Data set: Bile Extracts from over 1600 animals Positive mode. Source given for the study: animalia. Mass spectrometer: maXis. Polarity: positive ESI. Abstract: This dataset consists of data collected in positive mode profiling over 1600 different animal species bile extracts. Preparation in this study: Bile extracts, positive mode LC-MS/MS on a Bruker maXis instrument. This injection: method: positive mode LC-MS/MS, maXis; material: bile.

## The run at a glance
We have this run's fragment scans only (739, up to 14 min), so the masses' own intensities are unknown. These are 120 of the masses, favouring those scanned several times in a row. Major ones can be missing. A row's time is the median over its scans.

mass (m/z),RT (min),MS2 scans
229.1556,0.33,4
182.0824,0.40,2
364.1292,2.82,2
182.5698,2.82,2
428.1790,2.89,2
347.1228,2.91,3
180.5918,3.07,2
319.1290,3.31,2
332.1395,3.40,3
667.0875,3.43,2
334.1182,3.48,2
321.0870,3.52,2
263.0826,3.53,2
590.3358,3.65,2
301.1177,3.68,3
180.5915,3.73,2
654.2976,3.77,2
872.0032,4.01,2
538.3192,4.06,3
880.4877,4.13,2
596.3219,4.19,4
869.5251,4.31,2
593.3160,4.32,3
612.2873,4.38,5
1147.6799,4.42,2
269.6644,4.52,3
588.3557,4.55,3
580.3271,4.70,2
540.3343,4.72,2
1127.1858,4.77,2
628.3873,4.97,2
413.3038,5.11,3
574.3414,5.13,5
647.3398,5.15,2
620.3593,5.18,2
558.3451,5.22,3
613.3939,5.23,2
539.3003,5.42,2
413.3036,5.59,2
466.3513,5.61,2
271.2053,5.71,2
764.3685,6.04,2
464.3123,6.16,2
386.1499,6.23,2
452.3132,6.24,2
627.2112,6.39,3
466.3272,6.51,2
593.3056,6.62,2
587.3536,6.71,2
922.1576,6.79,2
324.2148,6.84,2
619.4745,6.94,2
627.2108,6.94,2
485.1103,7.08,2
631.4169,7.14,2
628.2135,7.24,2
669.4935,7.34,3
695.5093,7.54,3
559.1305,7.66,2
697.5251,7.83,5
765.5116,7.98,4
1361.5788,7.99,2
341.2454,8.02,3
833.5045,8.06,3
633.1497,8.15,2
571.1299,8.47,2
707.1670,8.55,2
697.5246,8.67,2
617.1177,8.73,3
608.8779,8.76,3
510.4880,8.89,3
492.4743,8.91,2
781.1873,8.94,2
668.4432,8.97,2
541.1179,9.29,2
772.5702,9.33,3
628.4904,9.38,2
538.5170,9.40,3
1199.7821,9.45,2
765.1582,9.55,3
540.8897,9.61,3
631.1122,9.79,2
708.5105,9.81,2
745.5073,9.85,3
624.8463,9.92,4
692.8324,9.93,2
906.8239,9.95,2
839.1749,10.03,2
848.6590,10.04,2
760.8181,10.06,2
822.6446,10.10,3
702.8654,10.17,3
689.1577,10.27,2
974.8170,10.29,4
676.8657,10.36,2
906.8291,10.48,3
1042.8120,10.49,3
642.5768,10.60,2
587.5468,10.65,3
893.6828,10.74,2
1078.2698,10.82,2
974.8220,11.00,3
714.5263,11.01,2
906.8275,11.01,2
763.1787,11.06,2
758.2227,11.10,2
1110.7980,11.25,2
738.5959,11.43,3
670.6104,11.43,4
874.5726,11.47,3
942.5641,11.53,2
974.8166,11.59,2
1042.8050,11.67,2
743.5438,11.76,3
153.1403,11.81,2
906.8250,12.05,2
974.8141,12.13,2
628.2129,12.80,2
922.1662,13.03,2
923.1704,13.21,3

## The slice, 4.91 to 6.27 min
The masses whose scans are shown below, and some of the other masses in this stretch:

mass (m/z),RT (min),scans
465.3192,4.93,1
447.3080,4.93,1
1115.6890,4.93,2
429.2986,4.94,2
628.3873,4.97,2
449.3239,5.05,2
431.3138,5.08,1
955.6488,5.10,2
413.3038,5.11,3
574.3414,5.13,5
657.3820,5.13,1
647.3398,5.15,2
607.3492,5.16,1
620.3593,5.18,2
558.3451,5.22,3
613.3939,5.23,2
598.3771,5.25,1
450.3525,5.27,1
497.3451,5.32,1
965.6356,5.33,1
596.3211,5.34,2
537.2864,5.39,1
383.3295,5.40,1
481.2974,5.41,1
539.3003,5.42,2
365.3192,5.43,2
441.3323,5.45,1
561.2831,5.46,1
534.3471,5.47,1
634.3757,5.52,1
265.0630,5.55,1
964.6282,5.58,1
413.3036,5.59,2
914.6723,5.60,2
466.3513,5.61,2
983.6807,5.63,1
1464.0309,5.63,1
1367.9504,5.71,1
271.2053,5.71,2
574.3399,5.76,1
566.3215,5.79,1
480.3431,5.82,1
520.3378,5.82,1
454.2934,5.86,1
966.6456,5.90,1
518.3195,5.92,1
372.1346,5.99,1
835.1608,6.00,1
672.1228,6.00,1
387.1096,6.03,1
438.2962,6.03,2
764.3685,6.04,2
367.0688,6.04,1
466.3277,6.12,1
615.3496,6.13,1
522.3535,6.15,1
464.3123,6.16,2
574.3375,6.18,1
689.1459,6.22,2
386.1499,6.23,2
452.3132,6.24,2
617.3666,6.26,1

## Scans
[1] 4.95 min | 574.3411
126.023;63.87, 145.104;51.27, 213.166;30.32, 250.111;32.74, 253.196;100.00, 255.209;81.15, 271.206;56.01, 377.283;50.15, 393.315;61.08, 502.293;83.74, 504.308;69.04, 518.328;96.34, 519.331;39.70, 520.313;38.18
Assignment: [M+H]+ of C29H51NO8S; probably CC(CCC(O)C(C)C(=O)NCCS(=O)(=O)O)C1CCC2C3C(O)CC4CC(O)CCC4(C)C3CC(O)C12C or a near isomer. Class: Steroids and steroid derivatives.
Fragment ions: m/z 520.313 C29H46NO5S+ loss of 3 H2O; m/z 271.206 C19H27O+; m/z 255.209 C19H27+; m/z 250.111 C10H20NO4S+; m/z 213.166 C13H25S+; m/z 145.104 C8H17S+

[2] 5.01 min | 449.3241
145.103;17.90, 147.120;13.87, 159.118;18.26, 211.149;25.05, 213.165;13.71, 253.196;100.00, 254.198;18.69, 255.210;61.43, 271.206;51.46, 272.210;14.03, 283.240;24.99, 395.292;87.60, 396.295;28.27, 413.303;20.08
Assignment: Ion formula C27H45O5+; adduct and structure open. Class: Steroids and steroid derivatives.
Possible structures (probability): CC(CCC(O)C(C)C1C(O)CC2C3C(O)CC4CC(O)CCC4(C)C3CCC21C)C(=O)O as [M+H-H2O]+, p=0.17; CC(CCC(O)C(C)C1CCC2C3C(O)CC4CC(O)CCC4(C)C3CC(O)C12C)C(=O)O as [M+H-H2O]+, p=0.09; CC1CCC(C(C)C2CCC3C4C(O)CC5CC(O)CCC5(C)C4CC(O)C23C)OC1=O as [M+H]+, p=0.03; CC(CCC(O)C(C)C(=O)O)C1C(O)CC2C3C(O)CC4CC(O)CCC4(C)C3CCC21C as [M+H-H2O]+, p=0.03; something else, p=0.68
Fragment ions: m/z 413.303 C27H41O3+ loss of 2 H2O; m/z 395.292 C27H39O2+ loss of 3 H2O; m/z 283.240 C21H31+ loss of C6H14O5; m/z 271.206 C19H27O+ loss of C8H18O4; m/z 255.210 C19H27+ loss of C8H18O5; m/z 213.165 C16H21+; m/z 211.149 C16H19+

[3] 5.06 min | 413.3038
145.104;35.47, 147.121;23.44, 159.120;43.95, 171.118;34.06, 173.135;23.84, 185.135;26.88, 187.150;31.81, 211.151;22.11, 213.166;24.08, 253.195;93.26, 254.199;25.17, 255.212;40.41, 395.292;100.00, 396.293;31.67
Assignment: Ion formula C27H41O3+; adduct and structure open. This scan alone may not settle the call. Much of the strong signal is not assigned to this ion.

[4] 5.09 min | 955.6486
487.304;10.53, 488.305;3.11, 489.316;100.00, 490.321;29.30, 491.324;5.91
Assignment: Ion formula C54H92NaO12+; adduct and structure open. Class: Steroids and steroid derivatives.

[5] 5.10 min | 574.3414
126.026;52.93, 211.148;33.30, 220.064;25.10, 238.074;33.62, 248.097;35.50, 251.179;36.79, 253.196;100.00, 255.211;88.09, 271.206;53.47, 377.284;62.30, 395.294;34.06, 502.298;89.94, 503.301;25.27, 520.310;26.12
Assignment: [M+H]+ of C29H51NO8S; probably CC(CCC(O)C(C)C(=O)NCCS(=O)(=O)O)C1CCC2C3C(O)CC4CC(O)CCC4(C)C3CC(O)C12C or a near isomer. Class: Steroids and steroid derivatives.
Fragment ions: m/z 520.310 C29H46NO5S+ loss of 3 H2O; m/z 502.298 C29H44NO4S+; m/z 271.206 C19H27O+; m/z 255.211 C19H27+; m/z 251.179 C19H23+; m/z 248.097 C10H18NO4S+; m/z 238.074 C8H16NO5S+; m/z 220.064 C8H14NO4S+; m/z 211.148 C16H19+

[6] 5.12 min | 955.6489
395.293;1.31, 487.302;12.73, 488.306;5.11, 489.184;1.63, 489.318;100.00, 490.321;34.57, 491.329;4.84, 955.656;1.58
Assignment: Ion formula C54H92NaO12+; adduct and structure open. Class: Steroids and steroid derivatives.

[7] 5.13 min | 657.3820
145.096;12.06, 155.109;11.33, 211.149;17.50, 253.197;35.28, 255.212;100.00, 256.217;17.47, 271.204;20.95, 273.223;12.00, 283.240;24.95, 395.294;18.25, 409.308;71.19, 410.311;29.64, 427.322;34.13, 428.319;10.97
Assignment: Best ion formula, uncertain: C34H57O12+. Class: Steroids and steroid derivatives.
Fragment ions: m/z 427.322 C28H43O3+; m/z 283.240 C21H31+; m/z 273.223 C19H29O+; m/z 271.204 C19H27O+; m/z 255.212 C19H27+; m/z 253.197 C19H25+; m/z 211.149 C16H19+

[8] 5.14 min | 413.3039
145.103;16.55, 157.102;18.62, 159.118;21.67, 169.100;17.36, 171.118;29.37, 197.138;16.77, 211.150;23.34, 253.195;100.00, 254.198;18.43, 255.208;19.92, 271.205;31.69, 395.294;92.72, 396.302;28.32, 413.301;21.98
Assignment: Ion formula C27H41O3+; adduct and structure open. Class: Steroids and steroid derivatives.
Fragment ions: m/z 413.301 C27H41O3+ (precursor); m/z 395.294 C27H39O2+ loss of H2O; m/z 271.205 C19H27O+ loss of C8H14O2; m/z 255.208 C19H27+ loss of C8H14O3; m/z 253.195 C19H25+ loss of C8H16O3; m/z 211.150 C16H19+; m/z 169.100 C13H13+; m/z 159.118 C12H15+; m/z 157.102 C12H13+

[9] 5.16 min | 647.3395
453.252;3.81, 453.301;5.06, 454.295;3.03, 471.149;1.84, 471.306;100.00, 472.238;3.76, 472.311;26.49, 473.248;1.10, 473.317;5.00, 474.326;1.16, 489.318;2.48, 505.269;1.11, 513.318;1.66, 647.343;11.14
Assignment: Best ion formula, uncertain: C32H55O11S+. This scan alone may not settle the call.
Fragment ions: m/z 471.306 C29H43O5+

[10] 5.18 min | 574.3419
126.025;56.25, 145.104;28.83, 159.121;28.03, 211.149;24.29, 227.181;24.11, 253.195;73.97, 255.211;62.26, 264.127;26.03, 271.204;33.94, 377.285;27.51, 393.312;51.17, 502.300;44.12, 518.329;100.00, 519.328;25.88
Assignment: [M+H]+ of C29H51NO8S; probably CC(CCC(O)C(C)C(=O)NCCS(=O)(=O)O)C1CCC2C3C(O)CC4CC(O)CCC4(C)C3CC(O)C12C or a near isomer. Class: Steroids and steroid derivatives.
Fragment ions: m/z 502.300 C29H44NO4S+; m/z 393.312 C28H41O+; m/z 271.204 C19H27O+; m/z 264.127 C11H22NO4S+; m/z 253.195 C19H25+; m/z 227.181 C14H27S+; m/z 211.149 C16H19+; m/z 159.121 C9H19S+; m/z 145.104 C8H17S+

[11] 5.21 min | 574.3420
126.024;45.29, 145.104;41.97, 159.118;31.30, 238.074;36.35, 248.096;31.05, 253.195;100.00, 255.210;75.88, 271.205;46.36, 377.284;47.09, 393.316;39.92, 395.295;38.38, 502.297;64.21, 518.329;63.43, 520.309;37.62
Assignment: [M+H]+ of C29H51NO8S; probably CC(CCC(O)C(C)C(=O)NCCS(=O)(=O)O)C1CCC2C3C(O)CC4CC(O)CCC4(C)C3CC(O)C12C or a near isomer. Class: Steroids and steroid derivatives.
Fragment ions: m/z 520.309 C29H46NO5S+ loss of 3 H2O; m/z 502.297 C29H44NO4S+; m/z 271.205 C19H27O+; m/z 255.210 C19H27+; m/z 253.195 C19H25+; m/z 248.096 C10H18NO4S+; m/z 238.074 C8H16NO5S+; m/z 159.118 C12H15+; m/z 145.104 C8H17S+

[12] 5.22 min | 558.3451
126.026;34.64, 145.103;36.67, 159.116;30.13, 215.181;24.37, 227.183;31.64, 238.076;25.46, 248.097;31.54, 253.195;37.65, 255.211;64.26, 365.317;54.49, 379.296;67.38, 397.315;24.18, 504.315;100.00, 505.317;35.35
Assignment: Likely formula C29H51NO7S ([M+H]+, ion C29H52NO7S+). Class: Steroids and steroid derivatives.
Possible structures for C29H51NO7S [M+H]+ (probability): CC(CCC(O)C(C)C1CCC2C3CCC4CC(O)CCC4(C)C3CC(O)C12C)C(=O)NCCS(=O)(=O)O (in silico), p=0.06; CC(CCC(O)C(C)C1CCC2C3C(O)CC4CC(O)CCC4(C)C3CCC12C)C(=O)NCCS(=O)(=O)O (in silico), p=0.04; CC(CCCC(C)C1CCC2C3C(O)CC4CC(O)CCC4(C)C3CC(O)C12C)C(=O)NCCS(=O)(=O)O, p=0.03; something else, p=0.87
Fragment ions: m/z 504.315 C29H46NO4S+ loss of 3 H2O; m/z 397.315 C24H45O2S+ loss of C5H7NO5; m/z 379.296 C27H39O+; m/z 365.317 C27H41+; m/z 253.195 C19H25+; m/z 248.097 C10H18NO4S+; m/z 238.076 C8H16NO5S+; m/z 227.183 C14H27S+; m/z 159.116 C12H15+

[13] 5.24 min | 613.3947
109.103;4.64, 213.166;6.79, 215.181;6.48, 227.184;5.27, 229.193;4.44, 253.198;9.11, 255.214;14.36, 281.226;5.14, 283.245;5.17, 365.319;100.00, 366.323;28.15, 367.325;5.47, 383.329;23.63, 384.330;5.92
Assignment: Best ion formula, uncertain: C33H57O10+. This scan alone may not settle the call. Much of the strong signal is not assigned to this ion.

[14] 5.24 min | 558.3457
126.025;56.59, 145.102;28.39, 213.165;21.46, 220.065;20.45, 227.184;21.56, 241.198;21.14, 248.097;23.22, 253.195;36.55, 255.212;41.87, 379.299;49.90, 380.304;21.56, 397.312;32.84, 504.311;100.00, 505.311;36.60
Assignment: Likely formula C29H51NO7S ([M+H]+, ion C29H52NO7S+). Class: Steroids and steroid derivatives.
Possible structures for C29H51NO7S [M+H]+ (probability): CC(CCC(O)C(C)C1CCC2C3CCC4CC(O)CCC4(C)C3CC(O)C12C)C(=O)NCCS(=O)(=O)O (in silico), p=0.06; CC(CCC(O)C(C)C1CCC2C3C(O)CC4CC(O)CCC4(C)C3CCC12C)C(=O)NCCS(=O)(=O)O (in silico), p=0.04; CC(CCCC(C)C1CCC2C3C(O)CC4CC(O)CCC4(C)C3CC(O)C12C)C(=O)NCCS(=O)(=O)O, p=0.03; something else, p=0.87
Fragment ions: m/z 504.311 C29H46NO4S+ loss of 3 H2O; m/z 253.195 C19H25+; m/z 241.198 C15H29S+; m/z 227.184 C14H27S+; m/z 220.065 C8H14NO4S+; m/z 145.102 C11H13+

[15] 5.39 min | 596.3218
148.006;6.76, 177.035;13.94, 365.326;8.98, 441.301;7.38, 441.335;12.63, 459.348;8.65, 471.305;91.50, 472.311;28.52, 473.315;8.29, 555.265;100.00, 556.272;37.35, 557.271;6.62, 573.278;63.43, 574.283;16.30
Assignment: Ion formula C29H51NNaO8S+; adduct and structure open. This scan alone may not settle the call. Much of the strong signal is not assigned to this ion.

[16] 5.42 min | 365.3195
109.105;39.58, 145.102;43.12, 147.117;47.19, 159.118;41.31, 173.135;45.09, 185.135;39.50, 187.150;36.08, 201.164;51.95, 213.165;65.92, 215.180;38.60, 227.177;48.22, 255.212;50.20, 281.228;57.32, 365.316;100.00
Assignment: Ion formula C27H41+; adduct and structure open. This ion alone may not settle the call.
Fragment ions: m/z 365.316 C27H41+ (precursor); m/z 281.228 C21H29+ loss of C6H12; m/z 255.212 C19H27+ loss of C8H14; m/z 227.177 C17H23+ loss of C10H18; m/z 215.180 C16H23+ loss of C11H18; m/z 213.165 C16H21+ loss of C11H20; m/z 201.164 C15H21+ loss of C12H20; m/z 159.118 C12H15+; m/z 147.117 C11H15+; m/z 145.102 C11H13+

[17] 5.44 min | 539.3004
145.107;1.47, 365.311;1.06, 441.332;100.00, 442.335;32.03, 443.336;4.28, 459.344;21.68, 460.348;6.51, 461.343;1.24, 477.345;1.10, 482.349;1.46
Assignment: Likely formula C27H48O7S ([M+Na]+, ion C27H48NaO7S+). Class: Steroids and steroid derivatives.
Fragment ions: m/z 459.344 C27H48NaO4+ loss of SO3; m/z 441.332 C27H46NaO3+ loss of H2O4S

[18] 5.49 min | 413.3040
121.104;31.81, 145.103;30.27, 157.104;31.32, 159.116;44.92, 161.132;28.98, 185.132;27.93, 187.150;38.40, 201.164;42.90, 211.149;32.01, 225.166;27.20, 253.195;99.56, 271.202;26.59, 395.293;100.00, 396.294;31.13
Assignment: Ion formula C27H41O3+; adduct and structure open. Class: Steroids and steroid derivatives.
Fragment ions: m/z 395.293 C27H39O2+ loss of H2O; m/z 253.195 C19H25+ loss of C8H16O3; m/z 225.166 C17H21+ loss of C10H20O3; m/z 211.149 C16H19+; m/z 201.164 C15H21+; m/z 185.132 C14H17+; m/z 161.132 C12H17+; m/z 159.116 C12H15+

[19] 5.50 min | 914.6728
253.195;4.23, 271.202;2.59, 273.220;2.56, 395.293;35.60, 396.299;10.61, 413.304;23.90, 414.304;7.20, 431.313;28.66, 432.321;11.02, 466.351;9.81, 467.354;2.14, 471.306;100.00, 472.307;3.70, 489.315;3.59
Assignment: Likely formula C27H44O5 ([2M+NH4]+, ion C54H92NO10+). Class: Steroids and steroid derivatives. This ion alone may not settle the call.
Fragment ions: m/z 466.351 C27H48NO5+; m/z 431.313 C27H43O4+; m/z 413.304 C27H41O3+; m/z 395.293 C27H39O2+; m/z 253.195 C19H25+

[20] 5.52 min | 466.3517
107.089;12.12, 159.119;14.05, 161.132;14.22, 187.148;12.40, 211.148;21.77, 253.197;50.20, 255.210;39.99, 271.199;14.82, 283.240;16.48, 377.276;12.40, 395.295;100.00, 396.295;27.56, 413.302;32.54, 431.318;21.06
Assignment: Comes out with scan 19, and together they fit one molecule, C27H44O5, as [2M+NH4]+ there and [M+NH4]+ here. The ion is then C27H48NO5+.
Fragment ions: m/z 431.318 C27H43O4+ loss of H2O + NH3; m/z 413.302 C27H41O3+ loss of 2 H2O + NH3; m/z 395.295 C27H39O2+; m/z 255.210 C19H27+; m/z 211.148 C16H19+; m/z 187.148 C14H19+; m/z 161.132 C12H17+

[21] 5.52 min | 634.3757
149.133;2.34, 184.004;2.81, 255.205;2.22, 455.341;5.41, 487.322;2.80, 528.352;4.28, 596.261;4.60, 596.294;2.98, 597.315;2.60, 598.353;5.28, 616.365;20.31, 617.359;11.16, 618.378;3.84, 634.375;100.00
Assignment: Mass differences fit H2O to 616.365, 2 H2O to 598.353. Formula candidates: C41H49FN3O2+ 0.90. Top candidate: [M+H]+ of C41H48FN3O2. Assuming C41H49FN3O2+: assigned product ions: 617.359 C41H46FN2O2+, 616.365 C41H47FN3O+, 255.205 C14H27N2O2+. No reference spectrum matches.

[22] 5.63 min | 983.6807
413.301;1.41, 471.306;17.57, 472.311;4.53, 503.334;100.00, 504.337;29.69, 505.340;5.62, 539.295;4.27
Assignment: Ion formula C56H96NaO12+; adduct and structure open. Class: Steroids and steroid derivatives.

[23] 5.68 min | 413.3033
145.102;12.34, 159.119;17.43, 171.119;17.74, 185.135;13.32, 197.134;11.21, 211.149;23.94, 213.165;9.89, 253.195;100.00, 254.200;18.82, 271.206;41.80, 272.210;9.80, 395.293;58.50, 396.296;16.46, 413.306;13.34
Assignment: Comes out with scan 19, and the two masses fit one molecule, C27H44O5, as [2M+NH4]+ there and [M+H-2H2O]+ here. That would make the ion C27H41O3+.
Fragment ions: m/z 413.306 C27H41O3+ (precursor); m/z 395.293 C27H39O2+ loss of H2O; m/z 253.195 C19H25+ loss of C8H16O3; m/z 213.165 C16H21+; m/z 211.149 C16H19+; m/z 197.134 C15H17+; m/z 145.102 C11H13+

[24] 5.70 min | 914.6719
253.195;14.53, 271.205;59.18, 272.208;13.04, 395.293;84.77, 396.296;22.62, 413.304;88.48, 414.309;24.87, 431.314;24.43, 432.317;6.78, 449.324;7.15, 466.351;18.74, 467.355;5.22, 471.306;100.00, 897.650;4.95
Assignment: Likely formula C27H44O5 ([2M+NH4]+, ion C54H92NO10+). Class: Steroids and steroid derivatives. This ion alone may not settle the call.
Fragment ions: m/z 897.650 C54H89O10+ loss of NH3; m/z 466.351 C27H48NO5+; m/z 431.314 C27H43O4+; m/z 413.304 C27H41O3+; m/z 395.293 C27H39O2+; m/z 271.205 C19H27O+; m/z 253.195 C19H25+

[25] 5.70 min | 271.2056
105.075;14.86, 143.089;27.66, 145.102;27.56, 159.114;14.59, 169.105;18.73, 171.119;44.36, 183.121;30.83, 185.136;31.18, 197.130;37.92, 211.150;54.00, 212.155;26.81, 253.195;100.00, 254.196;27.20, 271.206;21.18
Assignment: Ion formula C19H27O+; adduct and structure open. Much of the strong signal is not assigned to this ion.

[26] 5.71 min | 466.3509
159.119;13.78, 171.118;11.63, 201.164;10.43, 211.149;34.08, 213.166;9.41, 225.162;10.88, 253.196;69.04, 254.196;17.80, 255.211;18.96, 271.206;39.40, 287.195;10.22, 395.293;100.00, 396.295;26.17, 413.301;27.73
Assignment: This mass peaks at the same time as that of scan 19, and together they fit one molecule, C27H44O5, as [2M+NH4]+ there and [M+NH4]+ here. That would make the ion C27H48NO5+.
Possible structures for C27H44O5 [M+NH4]+ (probability): CC(=CCCC(C)C1CCC2C3C(O)CC4CC(O)CCC4(C)C3CC(O)C12C)C(=O)O, p=0.09; CC1CCC(C(C)C2CCC3C4C(O)CC5CC(O)CCC5(C)C4CC(O)C23C)OC1=O, p=0.04; something else, p=0.87
Fragment ions: m/z 413.301 C27H41O3+ loss of 2 H2O + NH3; m/z 395.293 C27H39O2+; m/z 255.211 C19H27+; m/z 253.196 C19H25+; m/z 225.162 C17H21+; m/z 211.149 C16H19+; m/z 201.164 C15H21+; m/z 171.118 C13H15+

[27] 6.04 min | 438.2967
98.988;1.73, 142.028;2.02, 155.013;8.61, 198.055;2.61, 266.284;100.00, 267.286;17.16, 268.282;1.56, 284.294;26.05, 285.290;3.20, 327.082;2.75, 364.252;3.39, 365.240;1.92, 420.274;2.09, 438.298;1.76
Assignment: Level 3: C21H44NO6P | [M+H]+ | LPE O-16:1 or isomer. Compound class: ether lysophosphatidylethanolamine.
Fragment ions: m/z 438.298 C21H45NO6P+ (precursor); m/z 284.294 C18H38NO+ loss of C3H7O5P; m/z 266.284 C18H36N+ loss of C3H9O6P

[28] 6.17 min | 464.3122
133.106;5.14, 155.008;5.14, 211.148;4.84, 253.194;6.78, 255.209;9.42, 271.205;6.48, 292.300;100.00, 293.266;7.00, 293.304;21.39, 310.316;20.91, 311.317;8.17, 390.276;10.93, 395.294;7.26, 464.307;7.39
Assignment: Likely formula C23H46NO6P ([M+H]+, ion C23H47NO6P+). Class: Glycerophospholipids.
Possible structures for C23H46NO6P [M+H]+ (probability): CCCCCC=CCC=CCCCCCCCCNCCOP(=O)(O)OCC(O)CO (in silico), p=0.14; something else, p=0.86
Fragment ions: m/z 464.307 C23H47NO6P+ (precursor); m/z 395.294 C20H44O5P+ loss of C3H3NO; m/z 390.276 C20H41NO4P+ loss of C3H6O2; m/z 292.300 C20H38N+ loss of C3H9O6P; m/z 255.209 C19H27+; m/z 211.148 C16H19+

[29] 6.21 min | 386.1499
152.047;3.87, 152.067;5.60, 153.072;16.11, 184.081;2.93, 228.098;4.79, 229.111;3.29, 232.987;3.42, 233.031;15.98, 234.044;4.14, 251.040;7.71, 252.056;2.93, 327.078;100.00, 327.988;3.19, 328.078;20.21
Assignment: [M+NH4]+ of C21H21O4P; best candidate, uncertain: 2-Isopropylphenyl diphenyl phosphate, CC(C)c1ccccc1OP(=O)(Oc1ccccc1)Oc1ccccc1. Class: Organic phosphoric acids and derivatives.
Possible structures for C21H21O4P [M+NH4]+ (probability): 2-Isopropylphenyl diphenyl phosphate, CC(C)c1ccccc1OP(=O)(Oc1ccccc1)Oc1ccccc1, p=0.54; diphenyl (4-propan-2-ylphenyl) phosphate, CC(C)c1ccc(OP(=O)(Oc2ccccc2)Oc2ccccc2)cc1, p=0.04; something else, p=0.42
Fragment ions: m/z 327.078 C18H16O4P+ loss of C3H9N

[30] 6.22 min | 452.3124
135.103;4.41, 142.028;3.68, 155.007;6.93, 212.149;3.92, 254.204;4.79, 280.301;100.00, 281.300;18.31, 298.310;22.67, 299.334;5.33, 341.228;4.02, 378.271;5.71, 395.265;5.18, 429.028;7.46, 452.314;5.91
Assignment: Probably LPE O-17:1, C22H46NO6P, as [M+H]+. This scan alone may not settle the call.
Fragment ions: m/z 452.314 C22H47NO6P+ (precursor); m/z 298.310 C19H40NO+ loss of C3H7O5P; m/z 280.301 C19H38N+ loss of C3H9O6P

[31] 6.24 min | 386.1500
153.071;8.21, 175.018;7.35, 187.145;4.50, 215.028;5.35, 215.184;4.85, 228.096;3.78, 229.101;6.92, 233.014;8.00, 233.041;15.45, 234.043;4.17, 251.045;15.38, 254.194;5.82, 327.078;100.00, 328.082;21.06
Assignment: [M+NH4]+ of C21H21O4P; best candidate, uncertain: 2-Isopropylphenyl diphenyl phosphate, CC(C)c1ccccc1OP(=O)(Oc1ccccc1)Oc1ccccc1.
Possible structures for C21H21O4P [M+NH4]+ (probability): 2-Isopropylphenyl diphenyl phosphate, CC(C)c1ccccc1OP(=O)(Oc1ccccc1)Oc1ccccc1, p=0.53; something else, p=0.47
Fragment ions: m/z 327.078 C18H16O4P+ loss of C3H9N; m/z 251.045 C12H12O4P+ loss of C9H13N; m/z 229.101 C18H13+; m/z 153.071 C12H9+

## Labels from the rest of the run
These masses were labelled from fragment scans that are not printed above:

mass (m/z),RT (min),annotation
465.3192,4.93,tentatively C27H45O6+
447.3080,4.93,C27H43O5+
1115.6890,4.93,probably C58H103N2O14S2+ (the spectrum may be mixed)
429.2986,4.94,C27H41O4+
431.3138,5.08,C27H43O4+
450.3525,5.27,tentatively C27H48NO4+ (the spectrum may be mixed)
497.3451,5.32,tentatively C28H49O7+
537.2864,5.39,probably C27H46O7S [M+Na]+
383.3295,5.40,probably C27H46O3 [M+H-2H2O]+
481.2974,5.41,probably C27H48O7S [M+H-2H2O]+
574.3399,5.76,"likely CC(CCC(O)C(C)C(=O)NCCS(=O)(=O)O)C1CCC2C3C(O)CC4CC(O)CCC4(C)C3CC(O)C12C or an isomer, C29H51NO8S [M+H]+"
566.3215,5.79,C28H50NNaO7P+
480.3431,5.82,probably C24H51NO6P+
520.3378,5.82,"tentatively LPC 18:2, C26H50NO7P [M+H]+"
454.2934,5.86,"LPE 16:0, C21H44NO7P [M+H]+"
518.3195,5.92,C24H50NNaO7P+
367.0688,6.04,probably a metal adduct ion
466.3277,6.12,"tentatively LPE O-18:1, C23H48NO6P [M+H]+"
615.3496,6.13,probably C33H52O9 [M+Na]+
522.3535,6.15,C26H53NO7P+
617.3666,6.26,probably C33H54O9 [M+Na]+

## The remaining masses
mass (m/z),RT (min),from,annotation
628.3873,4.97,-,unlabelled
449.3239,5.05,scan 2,C27H45O5+
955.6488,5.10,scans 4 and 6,C54H92NaO12+
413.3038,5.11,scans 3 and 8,probably C27H41O3+ (the spectrum may be mixed)
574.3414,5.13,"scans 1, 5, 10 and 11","likely CC(CCC(O)C(C)C(=O)NCCS(=O)(=O)O)C1CCC2C3C(O)CC4CC(O)CCC4(C)C3CC(O)C12C or an isomer, C29H51NO8S [M+H]+"
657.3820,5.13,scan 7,tentatively C34H57O12+
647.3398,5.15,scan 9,tentatively C32H55O11S+
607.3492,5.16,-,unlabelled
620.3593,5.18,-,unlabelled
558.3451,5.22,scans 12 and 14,probably C29H51NO7S [M+H]+
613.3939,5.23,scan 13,tentatively C33H57O10+ (the spectrum may be mixed)
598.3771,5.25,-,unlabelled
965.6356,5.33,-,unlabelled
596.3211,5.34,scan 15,probably C29H51NNaO8S+ (the spectrum may be mixed)
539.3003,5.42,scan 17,probably C27H48O7S [M+Na]+
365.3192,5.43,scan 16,probably C27H41+
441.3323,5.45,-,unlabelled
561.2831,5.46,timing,probably [M+2Na-H]+ of the molecule that gives 539.3003 (C27H48O7S)
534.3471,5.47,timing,probably [M+NH4]+ of the molecule that gives 539.3003 (C27H48O7S)
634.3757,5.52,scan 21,unlabelled
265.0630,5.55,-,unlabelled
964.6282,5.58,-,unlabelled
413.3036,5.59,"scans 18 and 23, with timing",probably [M+H-2H2O]+ of the molecule that gives 466.3513 (C27H44O5)
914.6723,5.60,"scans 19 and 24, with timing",probably [2M+NH4]+ of the molecule that gives 466.3513 (C27H44O5)
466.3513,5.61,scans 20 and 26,probably C27H44O5 [M+NH4]+
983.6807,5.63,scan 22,C56H96NaO12+
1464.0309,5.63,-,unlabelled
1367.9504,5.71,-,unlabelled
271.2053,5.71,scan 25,probably C19H27O+ (the spectrum may be mixed)
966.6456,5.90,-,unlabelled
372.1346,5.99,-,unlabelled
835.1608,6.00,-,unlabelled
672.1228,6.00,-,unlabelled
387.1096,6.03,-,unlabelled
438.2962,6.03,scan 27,"tentatively LPE O-16:1 or an isomer, C21H44NO6P [M+H]+"
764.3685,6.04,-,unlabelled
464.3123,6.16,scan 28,probably C23H46NO6P [M+H]+
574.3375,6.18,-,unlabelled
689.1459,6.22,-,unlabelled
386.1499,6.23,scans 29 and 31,"tentatively 2-Isopropylphenyl diphenyl phosphate, C21H21O4P [M+NH4]+, usually a lab contaminant"
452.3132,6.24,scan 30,"likely LPE O-17:1, C22H46NO6P [M+H]+"

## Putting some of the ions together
- At 5.42 min, 3 masses probably come from one molecule, C27H48O7S: 539.3003 [M+Na]+, 534.3471 [M+NH4]+ and 561.2831 [M+2Na-H]+.
- At 5.61 min, 3 masses probably come from one molecule, C27H44O5: 466.3513 [M+NH4]+, 413.3036 [M+H-2H2O]+ and 914.6723 [2M+NH4]+.